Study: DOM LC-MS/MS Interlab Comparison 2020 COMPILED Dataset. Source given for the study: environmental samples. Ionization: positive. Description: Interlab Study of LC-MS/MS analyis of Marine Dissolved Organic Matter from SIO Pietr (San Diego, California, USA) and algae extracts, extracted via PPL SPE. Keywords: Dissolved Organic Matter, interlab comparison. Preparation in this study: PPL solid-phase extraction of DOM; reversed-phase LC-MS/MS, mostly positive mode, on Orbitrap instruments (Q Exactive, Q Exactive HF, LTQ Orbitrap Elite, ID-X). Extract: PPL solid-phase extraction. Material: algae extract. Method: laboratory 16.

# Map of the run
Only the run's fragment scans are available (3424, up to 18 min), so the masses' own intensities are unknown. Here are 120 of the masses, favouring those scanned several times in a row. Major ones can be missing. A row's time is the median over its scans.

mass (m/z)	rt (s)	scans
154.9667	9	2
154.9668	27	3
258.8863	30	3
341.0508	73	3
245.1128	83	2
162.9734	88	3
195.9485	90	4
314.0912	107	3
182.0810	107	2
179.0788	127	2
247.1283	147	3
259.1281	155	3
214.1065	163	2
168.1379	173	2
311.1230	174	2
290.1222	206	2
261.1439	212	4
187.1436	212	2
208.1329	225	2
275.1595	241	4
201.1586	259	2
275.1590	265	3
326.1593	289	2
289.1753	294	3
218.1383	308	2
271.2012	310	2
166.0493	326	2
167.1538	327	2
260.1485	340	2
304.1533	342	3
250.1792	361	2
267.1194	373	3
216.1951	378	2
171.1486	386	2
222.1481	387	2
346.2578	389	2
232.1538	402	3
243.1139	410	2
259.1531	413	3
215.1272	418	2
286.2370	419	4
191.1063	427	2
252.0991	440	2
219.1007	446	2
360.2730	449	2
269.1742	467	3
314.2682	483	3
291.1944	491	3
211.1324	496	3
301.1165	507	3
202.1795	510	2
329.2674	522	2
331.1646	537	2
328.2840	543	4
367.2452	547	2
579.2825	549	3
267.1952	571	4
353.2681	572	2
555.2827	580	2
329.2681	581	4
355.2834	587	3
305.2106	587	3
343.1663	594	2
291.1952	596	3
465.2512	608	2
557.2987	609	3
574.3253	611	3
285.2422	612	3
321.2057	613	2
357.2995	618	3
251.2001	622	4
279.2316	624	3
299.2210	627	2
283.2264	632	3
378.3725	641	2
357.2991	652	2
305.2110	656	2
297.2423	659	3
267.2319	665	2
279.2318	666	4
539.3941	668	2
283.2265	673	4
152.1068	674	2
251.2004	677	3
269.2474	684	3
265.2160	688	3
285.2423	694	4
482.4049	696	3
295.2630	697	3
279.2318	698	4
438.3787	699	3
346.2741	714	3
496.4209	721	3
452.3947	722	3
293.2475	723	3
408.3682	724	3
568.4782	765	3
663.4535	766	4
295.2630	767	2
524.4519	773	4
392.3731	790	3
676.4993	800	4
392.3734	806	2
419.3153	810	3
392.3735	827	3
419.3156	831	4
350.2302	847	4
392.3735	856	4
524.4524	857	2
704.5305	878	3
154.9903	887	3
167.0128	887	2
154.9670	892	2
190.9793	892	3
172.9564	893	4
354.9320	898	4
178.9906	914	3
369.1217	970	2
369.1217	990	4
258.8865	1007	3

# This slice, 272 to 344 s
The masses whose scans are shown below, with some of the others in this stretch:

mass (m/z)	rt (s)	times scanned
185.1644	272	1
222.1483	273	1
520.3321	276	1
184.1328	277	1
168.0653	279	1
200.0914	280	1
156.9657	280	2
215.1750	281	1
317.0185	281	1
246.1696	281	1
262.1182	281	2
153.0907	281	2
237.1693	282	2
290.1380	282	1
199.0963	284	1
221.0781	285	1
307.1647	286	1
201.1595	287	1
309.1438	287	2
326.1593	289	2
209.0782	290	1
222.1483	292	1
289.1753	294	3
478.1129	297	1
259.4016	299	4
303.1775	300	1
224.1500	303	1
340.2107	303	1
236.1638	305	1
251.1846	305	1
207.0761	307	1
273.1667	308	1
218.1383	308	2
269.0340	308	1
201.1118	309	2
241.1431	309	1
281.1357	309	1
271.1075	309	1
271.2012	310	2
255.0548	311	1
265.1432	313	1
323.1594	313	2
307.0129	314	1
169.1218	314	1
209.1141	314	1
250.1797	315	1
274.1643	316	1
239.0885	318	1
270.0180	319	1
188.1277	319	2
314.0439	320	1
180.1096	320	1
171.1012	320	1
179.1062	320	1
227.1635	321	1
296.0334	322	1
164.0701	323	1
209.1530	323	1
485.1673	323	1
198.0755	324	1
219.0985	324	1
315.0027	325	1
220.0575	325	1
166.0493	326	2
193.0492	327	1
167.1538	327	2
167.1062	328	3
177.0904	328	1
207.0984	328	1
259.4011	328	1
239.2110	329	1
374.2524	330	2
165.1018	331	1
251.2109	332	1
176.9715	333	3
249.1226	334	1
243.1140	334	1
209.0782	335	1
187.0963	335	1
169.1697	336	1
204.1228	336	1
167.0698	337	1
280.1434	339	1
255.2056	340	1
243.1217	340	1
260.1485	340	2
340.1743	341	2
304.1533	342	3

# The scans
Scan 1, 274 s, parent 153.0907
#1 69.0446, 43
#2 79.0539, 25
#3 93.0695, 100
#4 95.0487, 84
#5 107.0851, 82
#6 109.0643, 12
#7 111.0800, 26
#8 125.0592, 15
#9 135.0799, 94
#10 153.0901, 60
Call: The ion is C9H13O2+. Confidence 1.00.
Assigned peaks:
  m/z 153.0901 precursor
  m/z 135.0799 C9H11O+ (loss of H2O)
  m/z 125.0592 C7H9O2+ (loss of C2H4)
  m/z 111.0800 C7H11O+ (loss of C2H2O)
  m/z 109.0643 C7H9O+ (loss of C2H4O)
  m/z 107.0851 C8H11+ (loss of CH2O2)
  m/z 95.0487 C6H7O+ (loss of C3H6O)
  m/z 93.0695 C7H9+ (loss of C2H4O2)
  m/z 79.0539 C6H7+ (loss of C3H6O2)

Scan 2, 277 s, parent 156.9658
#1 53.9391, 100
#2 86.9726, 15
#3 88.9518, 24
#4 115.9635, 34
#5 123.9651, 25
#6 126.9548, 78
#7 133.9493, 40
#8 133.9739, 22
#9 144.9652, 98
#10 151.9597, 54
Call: Likely inorganic or metal-containing ion. Confidence 0.80.

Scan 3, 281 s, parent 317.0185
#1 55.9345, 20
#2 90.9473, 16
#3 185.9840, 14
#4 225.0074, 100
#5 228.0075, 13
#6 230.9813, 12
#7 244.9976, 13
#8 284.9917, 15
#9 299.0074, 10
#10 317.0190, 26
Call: Ranked ion formulas (unconfirmed): C7H14N2O8PS+, score 0.19. Mass differences fit H2O to 299.0074, CH4O to 284.9917.

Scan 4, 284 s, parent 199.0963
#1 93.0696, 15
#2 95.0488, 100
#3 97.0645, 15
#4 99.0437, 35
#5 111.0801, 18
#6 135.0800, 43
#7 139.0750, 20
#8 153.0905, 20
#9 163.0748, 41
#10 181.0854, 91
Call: Level 3: related to the [M+H]+ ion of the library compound, CC=CC(CC(=O)O)CC(=O)O, with +C2H2 (+26.0157 Da). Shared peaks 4, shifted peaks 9. So [M+H]+ of C10H14O4. The scaffold is a hypothesis.
Assigned peaks:
  m/z 181.0854 C10H13O3+ (loss of H2O)
  m/z 163.0748 C10H11O2+ (loss of 2 H2O)
  m/z 153.0905 C9H13O2+ (loss of CH2O2)
  m/z 139.0750 C8H11O2+ (loss of C2H4O2)
  m/z 135.0800 C9H11O+ (loss of CH2O2 + H2O)
  m/z 111.0801 C7H11O+ (loss of C3H4O3)
  m/z 95.0488 C6H7O+ (loss of C4H8O3)

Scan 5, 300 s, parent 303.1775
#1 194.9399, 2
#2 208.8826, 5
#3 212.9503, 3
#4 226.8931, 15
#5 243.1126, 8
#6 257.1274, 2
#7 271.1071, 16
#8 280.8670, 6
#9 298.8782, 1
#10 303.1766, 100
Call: The ion is C13H28NaO6+. This ion alone may not settle the call.

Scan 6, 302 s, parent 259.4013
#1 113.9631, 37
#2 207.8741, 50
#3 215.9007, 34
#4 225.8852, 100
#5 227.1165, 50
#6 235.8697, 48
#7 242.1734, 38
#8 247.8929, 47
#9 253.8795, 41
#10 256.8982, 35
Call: Likely inorganic or metal-containing ion. Confidence 0.80.

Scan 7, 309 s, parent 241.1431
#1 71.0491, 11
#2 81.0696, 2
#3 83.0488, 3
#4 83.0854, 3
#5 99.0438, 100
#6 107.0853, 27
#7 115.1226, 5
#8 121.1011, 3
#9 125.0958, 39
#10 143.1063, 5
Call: C13H21O4+; most likely C13H20O4 as [M+H]+. No structure assigned. Confidence 0.83.
Ranked candidates for C13H20O4 [M+H]+:
  6,6-dimethylundecane-2,5,7,10-tetrone, CC(=O)CCC(=O)C(C)(C)C(=O)CCC(C)=O (in silico): 0.13
  tridecane-2,5,9,12-tetrone, CC(=O)CCC(=O)CCCC(=O)CCC(C)=O: 0.08
  CC12CCC3(OO1)C(C)(C)CCC(=O)C3(C)O2: 0.03
  not listed: 0.76
Assigned peaks:
  m/z 143.1063 C8H15O2+ (loss of C5H6O2)
  m/z 125.0958 C8H13O+ (loss of C5H8O3)
  m/z 107.0853 C8H11+ (loss of C5H10O4)
  m/z 99.0438 C5H7O2+ (loss of C8H14O2)
  m/z 71.0491 C4H7O+ (loss of C9H14O3)

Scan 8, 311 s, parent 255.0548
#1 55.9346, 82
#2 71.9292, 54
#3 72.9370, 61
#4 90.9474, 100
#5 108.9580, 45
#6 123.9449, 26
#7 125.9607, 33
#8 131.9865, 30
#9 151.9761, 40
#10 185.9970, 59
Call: No confident match or formula.

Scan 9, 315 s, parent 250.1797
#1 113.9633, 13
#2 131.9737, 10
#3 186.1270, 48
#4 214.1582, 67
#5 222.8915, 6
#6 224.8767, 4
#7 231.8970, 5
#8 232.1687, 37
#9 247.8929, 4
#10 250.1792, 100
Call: The ion is C15H24NO2+. This ion alone may not settle the call. Confidence 0.93.
Assigned peaks:
  m/z 250.1792 precursor
  m/z 232.1687 C15H22NO+ (loss of H2O)
  m/z 214.1582 C15H20N+ (loss of 2 H2O)
  m/z 186.1270 C13H16N+

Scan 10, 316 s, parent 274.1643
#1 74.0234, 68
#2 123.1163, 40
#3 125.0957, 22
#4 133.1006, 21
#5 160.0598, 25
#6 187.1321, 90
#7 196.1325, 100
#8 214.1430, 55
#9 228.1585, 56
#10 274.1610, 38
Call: C13H24NO5+; most likely C13H23NO5 as [M+H]+. No structure assigned. Confidence 0.97.
Assigned peaks:
  m/z 274.1610 precursor
  m/z 228.1585 C12H22NO3+ (loss of CH2O2)
  m/z 214.1430 C11H20NO3+ (loss of C2H4O2)
  m/z 196.1325 C11H18NO2+ (loss of C2H6O3)
  m/z 187.1321 C10H19O3+ (loss of C3H5NO2)
  m/z 160.0598 C6H10NO4+ (loss of C7H14O)
  m/z 133.1006 C10H13+
  m/z 125.0957 C8H13O+ (loss of C5H11NO4)
  m/z 123.1163 C9H15+ (loss of C4H9NO5)
  m/z 74.0234 C2H4NO2+

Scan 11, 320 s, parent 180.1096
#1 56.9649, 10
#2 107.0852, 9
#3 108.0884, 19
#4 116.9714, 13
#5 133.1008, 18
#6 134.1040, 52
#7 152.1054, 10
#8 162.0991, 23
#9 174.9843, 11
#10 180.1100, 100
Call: The ion is C11H15O2+. The selected precursor is its M+1 isotope peak.

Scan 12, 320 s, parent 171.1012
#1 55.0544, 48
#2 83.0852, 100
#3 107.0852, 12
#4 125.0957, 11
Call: The ion is C9H15O3+. Confidence 1.00.
Assigned peaks:
  m/z 125.0957 C8H13O+ (loss of CH2O2)
  m/z 107.0852 C8H11+ (loss of CH2O2 + H2O)
  m/z 83.0852 C6H11+ (loss of C3H4O3)
  m/z 55.0544 C4H7+ (loss of C5H8O3)

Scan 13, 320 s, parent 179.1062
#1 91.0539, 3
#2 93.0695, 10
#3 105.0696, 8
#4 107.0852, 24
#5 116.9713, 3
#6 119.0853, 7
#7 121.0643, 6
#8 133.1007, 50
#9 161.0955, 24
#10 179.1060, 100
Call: The ion is C11H15O2+. Confidence 1.00.
Assigned peaks:
  m/z 179.1060 precursor
  m/z 161.0955 C11H13O+ (loss of H2O)
  m/z 133.1007 C10H13+ (loss of CH2O2)
  m/z 121.0643 C8H9O+ (loss of C3H6O)
  m/z 119.0853 C9H11+ (loss of C2H4O2)
  m/z 107.0852 C8H11+ (loss of C3H4O2)
  m/z 105.0696 C8H9+ (loss of C3H6O2)
  m/z 93.0695 C7H9+ (loss of C4H6O2)
  m/z 91.0539 C7H7+ (loss of C4H8O2)

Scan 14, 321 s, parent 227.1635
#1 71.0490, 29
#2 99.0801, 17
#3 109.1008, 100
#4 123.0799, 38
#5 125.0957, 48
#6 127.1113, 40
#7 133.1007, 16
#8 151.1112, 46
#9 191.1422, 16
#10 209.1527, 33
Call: C13H23O3+; most likely C13H22O3 as [M+H]+. No structure assigned. Confidence 0.89.
Ranked candidates for C13H22O3 [M+H]+:
  6,6-dimethyl-2,5,10-undecanetrione, CC(=O)CCCC(C)(C)C(=O)CCC(C)=O: 0.19
  not listed: 0.81
Assigned peaks:
  m/z 209.1527 C13H21O2+ (loss of H2O)
  m/z 191.1422 C13H19O+ (loss of 2 H2O)
  m/z 151.1112 C10H15O+ (loss of C3H8O2)
  m/z 133.1007 C10H13+
  m/z 127.1113 C8H15O+ (loss of C5H8O2)
  m/z 125.0957 C8H13O+ (loss of C5H10O2)
  m/z 123.0799 C8H11O+ (loss of C5H12O2)
  m/z 109.1008 C8H13+ (loss of C5H10O3)
  m/z 99.0801 C6H11O+ (loss of C7H12O2)
  m/z 71.0490 C4H7O+ (loss of C9H16O2)

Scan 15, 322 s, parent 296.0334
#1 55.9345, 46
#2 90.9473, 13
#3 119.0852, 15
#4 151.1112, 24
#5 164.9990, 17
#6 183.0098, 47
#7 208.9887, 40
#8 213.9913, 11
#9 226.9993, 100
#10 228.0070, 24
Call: Unknown.

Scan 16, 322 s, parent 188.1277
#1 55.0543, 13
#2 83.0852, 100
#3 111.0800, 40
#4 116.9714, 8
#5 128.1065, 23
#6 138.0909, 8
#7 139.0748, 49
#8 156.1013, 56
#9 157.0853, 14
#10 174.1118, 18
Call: C9H18NO3+; most likely C9H17NO3 as [M+H]+. No structure assigned. Confidence 0.91. Likely class: Fatty Acyls.
Ranked candidates for C9H17NO3 [M+H]+:
  methyl 8-amino-8-oxooctanoate, COC(=O)CCCCCCC(N)=O: 0.18
  9-amino-9-oxononanoic acid, NC(=O)CCCCCCCC(=O)O: 0.04
  not listed: 0.78
Assigned peaks:
  m/z 174.1118 C8H16NO3+ (loss of CH2)
  m/z 157.0853 C8H13O3+ (loss of CH5N)
  m/z 156.1013 C8H14NO2+ (loss of CH4O)
  m/z 139.0748 C8H11O2+
  m/z 138.0909 C8H12NO+
  m/z 128.1065 C7H14NO+ (loss of C2H4O2)
  m/z 111.0800 C7H11O+ (loss of C2H7NO2)
  m/z 83.0852 C6H11+ (loss of C3H7NO3)
  m/z 55.0543 C4H7+ (loss of C5H11NO3)

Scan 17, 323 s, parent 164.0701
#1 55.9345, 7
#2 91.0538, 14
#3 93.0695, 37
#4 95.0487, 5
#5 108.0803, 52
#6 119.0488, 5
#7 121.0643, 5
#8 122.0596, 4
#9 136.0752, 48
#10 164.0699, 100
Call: C9H10NO2+; most likely C9H9NO2 as [M+H]+. No structure assigned. Confidence 0.85.
Assigned peaks:
  m/z 164.0699 precursor
  m/z 136.0752 C8H10NO+ (loss of CO)
  m/z 122.0596 C7H8NO+ (loss of C2H2O)
  m/z 121.0643 C8H9O+ (loss of HNCO)
  m/z 119.0488 C8H7O+ (loss of CH3NO)
  m/z 108.0803 C7H10N+ (loss of C2O2)
  m/z 95.0487 C6H7O+ (loss of C3H3NO)
  m/z 93.0695 C7H9+ (loss of C2HNO2)
  m/z 91.0538 C7H7+ (loss of C2H3NO2)

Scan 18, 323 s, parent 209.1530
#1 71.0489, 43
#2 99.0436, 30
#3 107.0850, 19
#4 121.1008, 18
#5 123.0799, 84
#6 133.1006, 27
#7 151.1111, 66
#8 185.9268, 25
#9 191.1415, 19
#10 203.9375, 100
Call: C13H21O2+; most likely C13H20O2 as [M+H]+. No structure assigned. Confidence 0.76.
Ranked candidates for C13H20O2 [M+H]+:
  CC(=O)C=CC12OC1(C)CCCC2(C)C: 0.05
  CC(=O)C=CC1C(C)=CC(O)CC1(C)C: 0.05
  not listed: 0.90
Assigned peaks:
  m/z 191.1415 C13H19O+ (loss of H2O)
  m/z 151.1111 C10H15O+ (loss of C3H6O)
  m/z 133.1006 C10H13+ (loss of C3H8O2)
  m/z 123.0799 C8H11O+ (loss of C5H10O)
  m/z 121.1008 C9H13+ (loss of C4H8O2)
  m/z 107.0850 C8H11+ (loss of C5H10O2)
  m/z 99.0436 C5H7O2+ (loss of C8H14)
  m/z 71.0489 C4H7O+ (loss of C9H14O)

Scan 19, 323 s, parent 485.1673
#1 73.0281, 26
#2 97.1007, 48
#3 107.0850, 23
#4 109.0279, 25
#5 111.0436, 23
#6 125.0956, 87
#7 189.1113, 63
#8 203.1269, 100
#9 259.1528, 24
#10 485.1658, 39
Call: Ranked ion formulas (unconfirmed): C22H29O12+, score 0.15. By mass alone: 107.0850 C8H11+, 97.1007 C7H13+, 73.0281 C3H5O2+.

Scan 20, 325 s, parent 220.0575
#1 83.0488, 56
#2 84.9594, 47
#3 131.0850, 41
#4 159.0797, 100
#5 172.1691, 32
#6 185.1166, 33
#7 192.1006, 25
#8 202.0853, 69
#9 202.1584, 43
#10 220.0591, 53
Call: The ion is C9H11NNaO4+. This ion alone may not settle the call.

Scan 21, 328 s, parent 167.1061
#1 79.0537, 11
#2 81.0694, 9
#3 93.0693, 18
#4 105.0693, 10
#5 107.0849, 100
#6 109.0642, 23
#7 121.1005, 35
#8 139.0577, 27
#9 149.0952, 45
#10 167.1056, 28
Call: The ion is C10H15O2+. Confidence 1.00.
Assigned peaks:
  m/z 167.1056 precursor
  m/z 149.0952 C10H13O+ (loss of H2O)
  m/z 121.1005 C9H13+ (loss of CH2O2)
  m/z 109.0642 C7H9O+ (loss of C3H6O)
  m/z 107.0849 C8H11+ (loss of C2H4O2)
  m/z 105.0693 C8H9+ (loss of C2H6O2)
  m/z 93.0693 C7H9+ (loss of C3H6O2)
  m/z 81.0694 C6H9+ (loss of C4H6O2)
  m/z 79.0537 C6H7+ (loss of C4H8O2)

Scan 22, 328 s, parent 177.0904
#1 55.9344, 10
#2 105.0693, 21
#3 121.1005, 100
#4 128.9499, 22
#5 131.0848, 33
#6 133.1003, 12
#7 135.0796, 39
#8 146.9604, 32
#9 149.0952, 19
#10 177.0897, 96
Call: The ion is C11H13O2+. Confidence 0.98.
Assigned peaks:
  m/z 177.0897 precursor
  m/z 149.0952 C10H13O+ (loss of CO)
  m/z 135.0796 C9H11O+ (loss of C2H2O)
  m/z 133.1003 C10H13+ (loss of CO2)
  m/z 131.0848 C10H11+ (loss of CH2O2)
  m/z 121.1005 C9H13+ (loss of C2O2)
  m/z 105.0693 C8H9+ (loss of C3H4O2)

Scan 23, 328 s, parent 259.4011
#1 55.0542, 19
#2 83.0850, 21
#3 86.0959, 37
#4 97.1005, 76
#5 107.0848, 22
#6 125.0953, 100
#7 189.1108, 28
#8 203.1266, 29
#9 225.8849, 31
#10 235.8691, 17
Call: By mass alone: 55.0542 C4H7+.

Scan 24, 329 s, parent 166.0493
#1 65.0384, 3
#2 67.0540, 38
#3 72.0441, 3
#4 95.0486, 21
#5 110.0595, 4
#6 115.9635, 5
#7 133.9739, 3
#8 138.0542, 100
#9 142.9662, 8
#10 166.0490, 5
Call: The ion is C8H8NO3+. Confidence 0.99.
Assigned peaks:
  m/z 166.0490 precursor
  m/z 138.0542 C7H8NO2+ (loss of CO)
  m/z 95.0486 C6H7O+ (loss of C2HNO2)
  m/z 67.0540 C5H7+ (loss of C3HNO3)

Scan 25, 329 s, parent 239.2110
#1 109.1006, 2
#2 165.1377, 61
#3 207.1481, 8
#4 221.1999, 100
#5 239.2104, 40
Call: C14H27N2O+; most likely C14H26N2O as [M+H]+. No structure assigned. Confidence 0.86.
Assigned peaks:
  m/z 239.2104 precursor
  m/z 221.1999 C14H25N2+ (loss of H2O)
  m/z 165.1377 C10H17N2+ (loss of C4H10O)

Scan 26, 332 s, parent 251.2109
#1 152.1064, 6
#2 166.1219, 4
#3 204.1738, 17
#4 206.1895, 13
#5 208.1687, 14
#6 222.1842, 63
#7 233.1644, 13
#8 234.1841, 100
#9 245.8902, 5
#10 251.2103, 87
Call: The ion is C15H27N2O+. Confidence 0.95.
Assigned peaks:
  m/z 251.2103 precursor
  m/z 234.1841 C15H24NO+ (loss of NH3)
  m/z 222.1842 C14H24NO+ (loss of CH3N)
  m/z 208.1687 C13H22NO+ (loss of C2H5N)
  m/z 206.1895 C14H24N+ (loss of CH3NO)
  m/z 204.1738 C14H22N+ (loss of CH5NO)
  m/z 166.1219 C10H16NO+ (loss of C5H11N)
  m/z 152.1064 C9H14NO+ (loss of C6H13N)

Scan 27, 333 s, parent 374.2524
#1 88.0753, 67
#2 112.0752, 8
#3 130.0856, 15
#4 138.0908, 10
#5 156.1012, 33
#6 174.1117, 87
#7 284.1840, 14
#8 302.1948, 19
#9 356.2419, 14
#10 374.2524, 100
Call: C19H36NO6+; most likely C19H35NO6 as [M+H]+. No structure assigned. Confidence 0.82.
Assigned peaks:
  m/z 374.2524 precursor
  m/z 356.2419 C19H34NO5+ (loss of H2O)
  m/z 302.1948 C15H28NO5+ (loss of C4H8O)
  m/z 284.1840 C15H26NO4+ (loss of C4H10O2)
  m/z 174.1117 C8H16NO3+
  m/z 156.1012 C8H14NO2+
  m/z 138.0908 C8H12NO+
  m/z 130.0856 C6H12NO2+
  m/z 112.0752 C6H10NO+
  m/z 88.0753 C4H10NO+

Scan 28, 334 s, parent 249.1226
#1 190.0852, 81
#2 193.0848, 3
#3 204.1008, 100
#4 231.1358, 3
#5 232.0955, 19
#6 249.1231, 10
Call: C13H17N2O3+; most likely C13H16N2O3 as [M+H]+. No structure assigned. Confidence 0.93.
Ranked candidates for C13H16N2O3 [M+H]+:
  2-(5-methoxy-1,3-dimethyl-2-oxoindol-3-yl)acetamide, COc1ccc2c(c1)C(C)(CC(N)=O)C(=O)N2C: 0.30
  not listed: 0.70
Assigned peaks:
  m/z 249.1231 precursor
  m/z 232.0955 C13H14NO3+ (loss of NH3)
  m/z 204.1008 C12H14NO2+ (loss of CH3NO)
  m/z 190.0852 C11H12NO2+ (loss of C2H5NO)

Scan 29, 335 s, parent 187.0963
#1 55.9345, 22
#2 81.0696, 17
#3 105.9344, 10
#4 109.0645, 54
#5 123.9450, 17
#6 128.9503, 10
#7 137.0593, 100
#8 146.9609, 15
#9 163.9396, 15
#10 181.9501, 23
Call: C9H15O4+; most likely C9H14O4 as [M+H]+. No structure assigned. Confidence 0.96.
Assigned peaks:
  m/z 137.0593 C8H9O2+
  m/z 109.0645 C7H9O+ (loss of C2H6O3)
  m/z 81.0696 C6H9+ (loss of C3H6O4)

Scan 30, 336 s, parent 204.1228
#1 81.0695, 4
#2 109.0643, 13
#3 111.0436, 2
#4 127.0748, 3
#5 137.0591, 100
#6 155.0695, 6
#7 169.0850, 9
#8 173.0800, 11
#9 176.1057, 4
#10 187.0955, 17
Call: Appears at about the same time as scan 29, and the two masses fit one molecule, C9H14O4, as [M+H]+ there and [M+NH4]+ here. That would make the ion C9H18NO4+.
Assigned peaks:
  m/z 187.0955 C9H15O4+ (loss of NH3)
  m/z 173.0800 C8H13O4+ (loss of CH5N)
  m/z 169.0850 C9H13O3+ (loss of H2O + NH3)
  m/z 155.0695 C8H11O3+
  m/z 137.0591 C8H9O2+
  m/z 109.0643 C7H9O+
  m/z 81.0695 C6H9+ (loss of C3H9NO4)

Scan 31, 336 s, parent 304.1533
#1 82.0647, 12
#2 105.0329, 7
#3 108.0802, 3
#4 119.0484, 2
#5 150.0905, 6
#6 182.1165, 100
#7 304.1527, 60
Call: C17H21NO4, seen as [M+H]+. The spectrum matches Cocaine, COC(=O)C1C(OC(=O)c2ccccc2)CC2CCC1N2C (MSI level 2).
Assigned peaks:
  m/z 304.1527 precursor
  m/z 182.1165 C10H16NO2+ (loss of C7H6O2)
  m/z 150.0905 C9H12NO+ (loss of C8H10O3)
  m/z 119.0484 C8H7O+ (loss of C9H15NO3)
  m/z 108.0802 C7H10N+ (loss of C10H12O4)
  m/z 105.0329 C7H5O+ benzoyl
  m/z 82.0647 C5H8N+

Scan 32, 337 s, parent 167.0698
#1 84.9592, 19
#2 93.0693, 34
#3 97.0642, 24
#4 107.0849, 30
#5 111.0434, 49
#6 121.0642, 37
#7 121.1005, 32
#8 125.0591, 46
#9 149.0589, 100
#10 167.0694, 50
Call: C9H11O3+; most likely C9H10O3 as [M+H]+. No structure assigned. Confidence 0.79.
Assigned peaks:
  m/z 167.0694 precursor
  m/z 149.0589 C9H9O2+ (loss of H2O)
  m/z 125.0591 C7H9O2+ (loss of C2H2O)
  m/z 121.0642 C8H9O+ (loss of CH2O2)
  m/z 111.0434 C6H7O2+ (loss of C3H4O)
  m/z 97.0642 C6H9O+ (loss of C3H2O2)
  m/z 93.0693 C7H9+ (loss of C2H2O3)

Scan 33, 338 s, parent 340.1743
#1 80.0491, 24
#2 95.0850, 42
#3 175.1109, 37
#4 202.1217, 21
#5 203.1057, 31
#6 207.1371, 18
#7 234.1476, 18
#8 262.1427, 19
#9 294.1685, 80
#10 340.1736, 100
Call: C17H26NO6+; most likely C17H25NO6 as [M+H]+. No structure assigned. Confidence 0.97. Likely class: Carboxylic acids and derivatives.
Assigned peaks:
  m/z 340.1736 precursor
  m/z 294.1685 C16H24NO4+ (loss of CH2O2)
  m/z 262.1427 C15H20NO3+ (loss of C2H6O3)
  m/z 234.1476 C14H20NO2+ (loss of C3H6O4)
  m/z 207.1371 C13H19O2+ (loss of C4H7NO4)
  m/z 203.1057 C13H15O2+ (loss of C4H11NO4)
  m/z 202.1217 C13H16NO+ (loss of C4H10O5)
  m/z 175.1109 C12H15O+ (loss of C5H11NO5)
  m/z 95.0850 C7H11+
  m/z 80.0491 C5H6N+

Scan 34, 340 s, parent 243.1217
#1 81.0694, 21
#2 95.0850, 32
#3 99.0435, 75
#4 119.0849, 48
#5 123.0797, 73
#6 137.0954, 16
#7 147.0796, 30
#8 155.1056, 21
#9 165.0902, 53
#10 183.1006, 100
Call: Best ion formula, uncertain: C12H19O5+. This scan alone may not settle the call. Confidence 0.82.
Assigned peaks:
  m/z 183.1006 C10H15O3+ (loss of C2H4O2)
  m/z 165.0902 C10H13O2+ (loss of C2H6O3)
  m/z 155.1056 C9H15O2+ (loss of C3H4O3)
  m/z 147.0796 C10H11O+
  m/z 137.0954 C9H13O+ (loss of C3H6O4)
  m/z 123.0797 C8H11O+ (loss of C4H8O4)
  m/z 119.0849 C9H11+ (loss of C3H8O5)
  m/z 99.0435 C5H7O2+ (loss of C7H12O3)
  m/z 95.0850 C7H11+ (loss of C5H8O5)
  m/z 81.0694 C6H9+ (loss of C6H10O5)

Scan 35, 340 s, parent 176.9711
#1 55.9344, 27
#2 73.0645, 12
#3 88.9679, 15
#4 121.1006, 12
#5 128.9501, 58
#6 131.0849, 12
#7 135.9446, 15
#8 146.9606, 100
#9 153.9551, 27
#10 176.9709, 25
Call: Likely inorganic or metal-containing ion. Confidence 0.80.

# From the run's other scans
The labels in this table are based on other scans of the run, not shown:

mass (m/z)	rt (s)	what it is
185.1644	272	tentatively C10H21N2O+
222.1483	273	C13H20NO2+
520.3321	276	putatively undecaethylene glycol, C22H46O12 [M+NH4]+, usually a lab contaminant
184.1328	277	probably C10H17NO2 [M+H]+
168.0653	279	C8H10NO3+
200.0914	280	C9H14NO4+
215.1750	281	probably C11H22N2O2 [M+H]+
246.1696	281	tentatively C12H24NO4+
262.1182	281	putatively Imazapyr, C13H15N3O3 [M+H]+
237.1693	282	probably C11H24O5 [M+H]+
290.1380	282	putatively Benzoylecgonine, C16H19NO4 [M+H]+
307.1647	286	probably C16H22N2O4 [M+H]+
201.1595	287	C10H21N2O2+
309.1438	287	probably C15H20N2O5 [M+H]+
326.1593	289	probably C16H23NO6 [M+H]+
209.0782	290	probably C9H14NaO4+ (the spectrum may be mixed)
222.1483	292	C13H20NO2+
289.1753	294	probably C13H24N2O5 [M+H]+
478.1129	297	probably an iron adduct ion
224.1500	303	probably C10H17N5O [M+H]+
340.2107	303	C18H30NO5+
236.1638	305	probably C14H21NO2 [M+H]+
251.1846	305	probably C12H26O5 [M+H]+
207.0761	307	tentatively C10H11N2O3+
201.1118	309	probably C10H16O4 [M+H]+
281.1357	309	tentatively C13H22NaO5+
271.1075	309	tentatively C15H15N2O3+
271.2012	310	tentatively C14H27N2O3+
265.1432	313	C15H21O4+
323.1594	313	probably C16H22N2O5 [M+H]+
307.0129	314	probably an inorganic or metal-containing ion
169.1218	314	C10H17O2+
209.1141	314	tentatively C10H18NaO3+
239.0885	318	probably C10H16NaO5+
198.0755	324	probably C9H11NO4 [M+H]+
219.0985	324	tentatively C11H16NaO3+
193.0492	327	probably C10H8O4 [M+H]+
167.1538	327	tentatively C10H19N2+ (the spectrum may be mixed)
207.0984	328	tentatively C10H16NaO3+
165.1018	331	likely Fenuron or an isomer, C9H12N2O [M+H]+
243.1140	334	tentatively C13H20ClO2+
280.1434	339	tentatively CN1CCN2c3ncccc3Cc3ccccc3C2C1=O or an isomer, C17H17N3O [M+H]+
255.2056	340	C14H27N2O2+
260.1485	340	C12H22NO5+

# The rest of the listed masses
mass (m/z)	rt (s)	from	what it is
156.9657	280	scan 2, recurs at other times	probably an inorganic or metal-containing ion (perhaps background, or a peak's tail)
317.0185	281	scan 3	not assigned
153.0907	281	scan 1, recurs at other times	C9H13O2+ (perhaps background, or a peak's tail)
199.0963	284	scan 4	probably C10H14O4 [M+H]+
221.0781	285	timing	probably [M+Na]+ of the molecule that gives 199.0963 (C10H14O4)
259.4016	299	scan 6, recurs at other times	probably an inorganic or metal-containing ion (perhaps background, or a peak's tail)
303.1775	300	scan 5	probably C13H28NaO6+
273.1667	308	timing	probably [M+Na]+ of the molecule that gives 251.1846 (C12H26O5)
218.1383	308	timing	probably [M+NH4]+ of the molecule that gives 201.1118 (C10H16O4)
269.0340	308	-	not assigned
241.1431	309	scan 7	probably C13H20O4 [M+H]+
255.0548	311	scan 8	not assigned
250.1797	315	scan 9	probably C15H24NO2+
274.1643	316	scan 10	probably C13H23NO5 [M+H]+
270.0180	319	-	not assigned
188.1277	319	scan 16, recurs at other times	probably C9H17NO3 [M+H]+ (perhaps background, or a peak's tail)
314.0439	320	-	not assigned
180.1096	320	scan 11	perhaps an isotope peak of C11H15O2+
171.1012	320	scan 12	C9H15O3+
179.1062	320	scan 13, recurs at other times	C11H15O2+ (perhaps background, or a peak's tail)
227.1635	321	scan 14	probably C13H22O3 [M+H]+
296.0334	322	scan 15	not assigned
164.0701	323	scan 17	probably C9H9NO2 [M+H]+
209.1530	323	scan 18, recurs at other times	probably C13H20O2 [M+H]+ (perhaps background, or a peak's tail)
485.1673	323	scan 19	not assigned
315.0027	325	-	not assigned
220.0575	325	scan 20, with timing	probably [M+Na]+ of the molecule that gives 198.0755 (C9H11NO4)
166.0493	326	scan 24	C8H8NO3+
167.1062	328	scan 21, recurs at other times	C10H15O2+ (perhaps background, or a peak's tail)
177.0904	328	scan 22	C11H13O2+
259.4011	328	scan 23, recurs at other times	not assigned (perhaps background, or a peak's tail)
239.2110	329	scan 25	probably C14H26N2O [M+H]+
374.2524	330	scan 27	probably C19H35NO6 [M+H]+
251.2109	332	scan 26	C15H27N2O+
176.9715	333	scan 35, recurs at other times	probably an inorganic or metal-containing ion (perhaps background, or a peak's tail)
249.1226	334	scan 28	probably C13H16N2O3 [M+H]+
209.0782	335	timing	probably [M+Na]+ of the molecule that gives 187.0963 (C9H14O4)
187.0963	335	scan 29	probably C9H14O4 [M+H]+
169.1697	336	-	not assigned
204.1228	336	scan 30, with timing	probably [M+NH4]+ of the molecule that gives 187.0963 (C9H14O4)
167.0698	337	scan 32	probably C9H10O3 [M+H]+
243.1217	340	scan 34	tentatively C12H19O5+
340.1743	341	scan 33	probably C17H25NO6 [M+H]+
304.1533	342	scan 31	putatively Cocaine, C17H21NO4 [M+H]+

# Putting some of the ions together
- At 284 s, 2 masses probably come from one molecule, C10H14O4: 199.0963 [M+H]+ and 221.0781 [M+Na]+.
- At 305 s, 2 masses probably come from one molecule, C12H26O5: 251.1846 [M+H]+ and 273.1667 [M+Na]+.
- At 309 s, 2 masses probably come from one molecule, C10H16O4: 201.1118 [M+H]+ and 218.1383 [M+NH4]+.
- At 324 s, 2 masses probably come from one molecule, C9H11NO4: 198.0755 [M+H]+ and 220.0575 [M+Na]+.
- At 335 s, 3 masses probably come from one molecule, C9H14O4: 187.0963 [M+H]+, 209.0782 [M+Na]+ and 204.1228 [M+NH4]+.